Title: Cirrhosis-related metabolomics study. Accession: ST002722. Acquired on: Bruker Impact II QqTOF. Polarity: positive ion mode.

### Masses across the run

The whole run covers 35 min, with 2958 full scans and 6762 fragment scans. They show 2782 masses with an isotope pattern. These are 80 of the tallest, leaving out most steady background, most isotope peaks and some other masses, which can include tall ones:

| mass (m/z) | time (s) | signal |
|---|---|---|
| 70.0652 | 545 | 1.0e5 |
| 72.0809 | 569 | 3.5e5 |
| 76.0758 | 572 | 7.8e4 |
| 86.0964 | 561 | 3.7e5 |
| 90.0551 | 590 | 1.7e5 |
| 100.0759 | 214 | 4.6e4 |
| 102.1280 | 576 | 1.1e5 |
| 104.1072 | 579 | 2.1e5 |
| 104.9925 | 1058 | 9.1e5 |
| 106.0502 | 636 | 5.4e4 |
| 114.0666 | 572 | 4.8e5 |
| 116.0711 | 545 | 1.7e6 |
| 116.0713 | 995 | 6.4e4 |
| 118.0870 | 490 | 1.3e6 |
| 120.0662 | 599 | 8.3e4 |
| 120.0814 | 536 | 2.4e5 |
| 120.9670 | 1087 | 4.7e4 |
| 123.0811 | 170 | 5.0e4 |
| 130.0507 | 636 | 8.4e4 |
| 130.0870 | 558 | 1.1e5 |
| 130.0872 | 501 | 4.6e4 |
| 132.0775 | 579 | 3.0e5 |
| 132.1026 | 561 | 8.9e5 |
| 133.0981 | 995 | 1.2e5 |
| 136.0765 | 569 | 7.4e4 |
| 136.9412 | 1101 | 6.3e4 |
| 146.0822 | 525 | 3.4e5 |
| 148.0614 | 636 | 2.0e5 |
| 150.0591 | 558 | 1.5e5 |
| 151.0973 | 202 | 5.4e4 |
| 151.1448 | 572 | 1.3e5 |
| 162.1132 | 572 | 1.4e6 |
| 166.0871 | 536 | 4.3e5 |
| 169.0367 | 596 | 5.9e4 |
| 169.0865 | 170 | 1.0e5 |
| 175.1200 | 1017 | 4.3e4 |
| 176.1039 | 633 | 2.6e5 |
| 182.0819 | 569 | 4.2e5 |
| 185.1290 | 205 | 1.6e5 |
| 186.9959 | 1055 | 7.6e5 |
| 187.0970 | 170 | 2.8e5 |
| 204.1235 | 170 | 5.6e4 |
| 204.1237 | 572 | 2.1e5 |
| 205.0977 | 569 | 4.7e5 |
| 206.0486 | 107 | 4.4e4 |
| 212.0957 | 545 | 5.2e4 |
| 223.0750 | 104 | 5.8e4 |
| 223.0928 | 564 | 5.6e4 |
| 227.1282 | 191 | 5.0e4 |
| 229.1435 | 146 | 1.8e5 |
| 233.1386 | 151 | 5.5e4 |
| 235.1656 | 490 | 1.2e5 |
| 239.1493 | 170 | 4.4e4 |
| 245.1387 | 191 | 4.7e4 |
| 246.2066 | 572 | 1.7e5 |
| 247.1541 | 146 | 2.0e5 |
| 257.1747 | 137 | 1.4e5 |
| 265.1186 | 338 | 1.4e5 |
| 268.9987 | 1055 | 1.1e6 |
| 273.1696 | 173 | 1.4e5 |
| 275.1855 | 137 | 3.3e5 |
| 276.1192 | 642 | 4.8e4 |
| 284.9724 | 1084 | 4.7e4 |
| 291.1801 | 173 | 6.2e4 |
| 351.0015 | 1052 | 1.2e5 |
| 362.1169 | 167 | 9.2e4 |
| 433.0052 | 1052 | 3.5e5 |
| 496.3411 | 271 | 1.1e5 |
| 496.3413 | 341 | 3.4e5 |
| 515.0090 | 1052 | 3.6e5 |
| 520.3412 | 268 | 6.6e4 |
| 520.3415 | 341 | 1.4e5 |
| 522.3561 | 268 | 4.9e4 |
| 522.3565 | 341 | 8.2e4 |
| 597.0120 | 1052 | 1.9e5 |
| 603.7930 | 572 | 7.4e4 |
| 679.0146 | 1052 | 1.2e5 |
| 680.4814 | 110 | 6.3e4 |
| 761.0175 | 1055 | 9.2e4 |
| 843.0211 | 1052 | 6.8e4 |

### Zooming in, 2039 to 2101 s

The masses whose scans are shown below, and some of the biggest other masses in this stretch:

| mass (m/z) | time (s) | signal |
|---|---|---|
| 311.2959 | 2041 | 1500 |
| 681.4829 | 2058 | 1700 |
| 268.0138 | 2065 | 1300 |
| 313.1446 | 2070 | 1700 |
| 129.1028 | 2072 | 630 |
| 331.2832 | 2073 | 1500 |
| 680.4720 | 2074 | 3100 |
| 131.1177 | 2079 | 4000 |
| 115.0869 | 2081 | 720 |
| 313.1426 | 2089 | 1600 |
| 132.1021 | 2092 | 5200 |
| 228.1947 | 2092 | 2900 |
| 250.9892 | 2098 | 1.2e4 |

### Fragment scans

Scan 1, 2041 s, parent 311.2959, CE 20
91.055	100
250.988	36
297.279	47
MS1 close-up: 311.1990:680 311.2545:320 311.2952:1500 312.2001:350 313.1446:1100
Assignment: Ion formula probably C20H39O2+. (p = 0.54).
Fragment ions:
91.055 C7H7+
297.279 C19H37O2+ loss of CH2
Candidates for C20H38O2 [M+H]+, with the chance of each:
oleyl acetate, CCCCCCCCC=CCCCCCCCCOC(C)=O 31%
other 69%

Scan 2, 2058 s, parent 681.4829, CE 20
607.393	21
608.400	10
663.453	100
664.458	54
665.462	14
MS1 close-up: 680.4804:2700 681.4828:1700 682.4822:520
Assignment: Mass differences fit NH3 to 664.458. Candidate ion formulas, none certain: C36H65N4O8+ 0.24. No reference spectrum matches.

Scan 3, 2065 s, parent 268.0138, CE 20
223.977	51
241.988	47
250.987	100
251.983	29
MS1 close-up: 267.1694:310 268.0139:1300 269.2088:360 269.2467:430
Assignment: Reads as inorganic or metal-containing ion. (p = 0.80)

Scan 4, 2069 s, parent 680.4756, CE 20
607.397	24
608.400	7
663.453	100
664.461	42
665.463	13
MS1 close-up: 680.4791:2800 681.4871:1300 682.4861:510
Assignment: Mass differences fit NH3 to 663.453. Candidate ion formulas, none certain: C35H70NO9S+ 0.24. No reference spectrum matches.

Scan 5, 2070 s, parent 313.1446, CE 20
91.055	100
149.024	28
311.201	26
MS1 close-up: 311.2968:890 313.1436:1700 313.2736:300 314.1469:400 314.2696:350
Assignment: [M+H]+ of C19H20O4; a weak lead is Benzyl butyl phthalate, CCCCOC(=O)c1ccccc1C(=O)OCc1ccccc1 or something close to it. (p = 0.58).
Fragment ions:
91.055 C7H7+
149.024 C8H5O3+

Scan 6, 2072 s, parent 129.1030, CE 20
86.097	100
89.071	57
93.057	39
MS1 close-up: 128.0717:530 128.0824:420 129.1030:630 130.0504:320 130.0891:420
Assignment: Ion C6H13N2O+, likely [M+H]+ of C6H12N2O; structure open. (p = 0.86).
Fragment ions:
86.097 C5H12N+ loss of HNCO
89.071 C3H9N2O+ loss of C3H4

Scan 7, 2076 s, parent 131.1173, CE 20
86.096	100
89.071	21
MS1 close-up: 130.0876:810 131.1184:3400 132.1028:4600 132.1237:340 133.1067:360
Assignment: Ion C6H15N2O+, likely [M+H]+ of C6H14N2O; structure open. A better scan would help confirm this. (p = 0.83).
Fragment ions:
86.096 C5H12N+ loss of CH3NO
89.071 C3H9N2O+ loss of C3H6

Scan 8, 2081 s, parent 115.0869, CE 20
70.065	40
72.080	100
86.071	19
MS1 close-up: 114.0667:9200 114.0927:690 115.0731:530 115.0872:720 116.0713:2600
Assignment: Ion C5H11N2O+, likely [M+H]+ of C5H10N2O; structure open. (p = 0.90) The spectrum may be mixed.
Fragment ions:
70.065 C4H8N+ loss of CH3NO
72.080 C4H10N+ loss of HNCO

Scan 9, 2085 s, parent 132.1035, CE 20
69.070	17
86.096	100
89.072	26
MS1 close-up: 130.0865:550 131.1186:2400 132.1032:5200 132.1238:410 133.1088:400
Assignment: Ion C6H14NO2+, likely [M+H]+ of C6H13NO2; structure open. (p = 0.92). Likely class: Carboxylic acids and derivatives. A better scan would help confirm this.
Fragment ions:
69.070 C5H9+ loss of CH5NO2
86.096 C5H12N+ loss of CH2O2
Candidates for C6H13NO2 [M+H]+, with the chance of each:
Leucine, CC(C)CC(N)C(=O)O 12%
Isoleucine, CCC(C)C(N)C(=O)O 7%
other 81%

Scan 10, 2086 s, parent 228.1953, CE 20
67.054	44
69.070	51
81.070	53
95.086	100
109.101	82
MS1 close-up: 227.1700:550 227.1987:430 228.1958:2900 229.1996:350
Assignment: Ion C13H26NO2+, likely [M+NH4]+ of C13H22O2; structure open. (p = 0.87).
Fragment ions:
67.054 C5H7+
69.070 C5H9+
81.070 C6H9+
95.086 C7H11+
109.101 C8H13+
Candidates for C13H22O2 [M+NH4]+, with the chance of each:
1,5-Dimethyl-1-vinylhex-4-enyl propionate, C=CC(C)(CCC=C(C)C)OC(=O)CC 7%
2-(2,2-dimethyl-6-methylidenecyclohexyl)ethyl acetate, C=C1CCCC(C)(C)C1CCOC(C)=O 4%
other 89%

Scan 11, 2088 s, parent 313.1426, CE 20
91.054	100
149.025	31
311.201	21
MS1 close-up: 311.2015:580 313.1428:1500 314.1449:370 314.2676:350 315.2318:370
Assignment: [M+H]+ of C19H20O4; a weak lead is Benzyl butyl phthalate, CCCCOC(=O)c1ccccc1C(=O)OCc1ccccc1 or something close to it. A better scan would help confirm this. (p = 0.54).
Fragment ions:
91.054 C7H7+
149.025 C8H5O3+

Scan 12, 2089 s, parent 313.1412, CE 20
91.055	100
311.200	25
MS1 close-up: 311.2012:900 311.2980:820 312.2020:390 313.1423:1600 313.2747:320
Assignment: [M+H]+ of C19H20O4; a weak lead is Benzyl butyl phthalate, CCCCOC(=O)c1ccccc1C(=O)OCc1ccccc1 or something close to it. A better scan would help confirm this. (p = 0.54).
Fragment ions:
91.055 C7H7+

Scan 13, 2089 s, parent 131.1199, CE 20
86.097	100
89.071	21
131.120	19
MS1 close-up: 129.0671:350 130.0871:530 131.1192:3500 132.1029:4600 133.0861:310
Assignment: Ion C6H15N2O+, likely [M+H]+ of C6H14N2O; structure open. A better scan would help confirm this. (p = 0.83).
Fragment ions:
86.097 C5H12N+ loss of CH3NO
89.071 C3H9N2O+ loss of C3H6
131.120 precursor

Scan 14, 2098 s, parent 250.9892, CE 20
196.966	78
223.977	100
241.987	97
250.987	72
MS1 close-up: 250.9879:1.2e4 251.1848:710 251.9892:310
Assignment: Reads as inorganic or metal-containing ion. (p = 0.80)

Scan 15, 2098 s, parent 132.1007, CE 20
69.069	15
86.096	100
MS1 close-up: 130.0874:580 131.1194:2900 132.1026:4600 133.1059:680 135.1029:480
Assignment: Ion C6H14NO2+, likely [M+H]+ of C6H13NO2; structure open. (p = 0.75).
Fragment ions:
69.069 C5H9+ loss of CH5NO2
86.096 C5H12N+ loss of CH2O2
Candidates for C6H13NO2 [M+H]+, with the chance of each:
Isoleucine, CCC(C)C(N)C(=O)O 18%
Leucine, CC(C)CC(N)C(=O)O 8%
Norleucine, CCCCC(N)C(=O)O 5%
other 69%

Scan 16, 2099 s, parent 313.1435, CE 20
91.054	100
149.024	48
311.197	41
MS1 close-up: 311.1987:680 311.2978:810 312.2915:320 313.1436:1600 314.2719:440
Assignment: [M+H]+ of C19H20O4; a weak lead is Benzyl butyl phthalate, CCCCOC(=O)c1ccccc1C(=O)OCc1ccccc1 or something close to it. (p = 0.58).
Fragment ions:
91.054 C7H7+
149.024 C8H5O3+

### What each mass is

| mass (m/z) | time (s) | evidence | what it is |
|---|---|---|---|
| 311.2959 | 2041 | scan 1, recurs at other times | tentatively C20H39O2+ (perhaps background, or a peak's tail) |
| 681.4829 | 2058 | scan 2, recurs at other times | unknown (perhaps background, or a peak's tail) |
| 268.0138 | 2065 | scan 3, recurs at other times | probably an inorganic or metal-containing ion (perhaps background, or a peak's tail) |
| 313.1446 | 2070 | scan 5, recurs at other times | tentatively Benzyl butyl phthalate or an isomer, C19H20O4 [M+H]+, usually a lab contaminant (perhaps background, or a peak's tail) |
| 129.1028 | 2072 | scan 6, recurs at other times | probably C6H12N2O [M+H]+ (perhaps background, or a peak's tail) |
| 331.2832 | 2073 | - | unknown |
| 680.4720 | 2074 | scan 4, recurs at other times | unknown (perhaps background, or a peak's tail) |
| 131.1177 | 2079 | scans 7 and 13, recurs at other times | probably C6H14N2O [M+H]+ (perhaps background, or a peak's tail) |
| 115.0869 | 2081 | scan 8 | probably C5H10N2O [M+H]+ (the spectrum may be mixed) |
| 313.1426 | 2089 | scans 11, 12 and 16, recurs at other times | tentatively Benzyl butyl phthalate or an isomer, C19H20O4 [M+H]+, usually a lab contaminant (perhaps background, or a peak's tail) |
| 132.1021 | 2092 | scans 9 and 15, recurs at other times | probably C6H13NO2 [M+H]+ (perhaps background, or a peak's tail) |
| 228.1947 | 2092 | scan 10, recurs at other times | probably C13H22O2 [M+NH4]+ (perhaps background, or a peak's tail) |
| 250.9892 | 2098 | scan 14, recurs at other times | probably an inorganic or metal-containing ion (perhaps background, or a peak's tail) |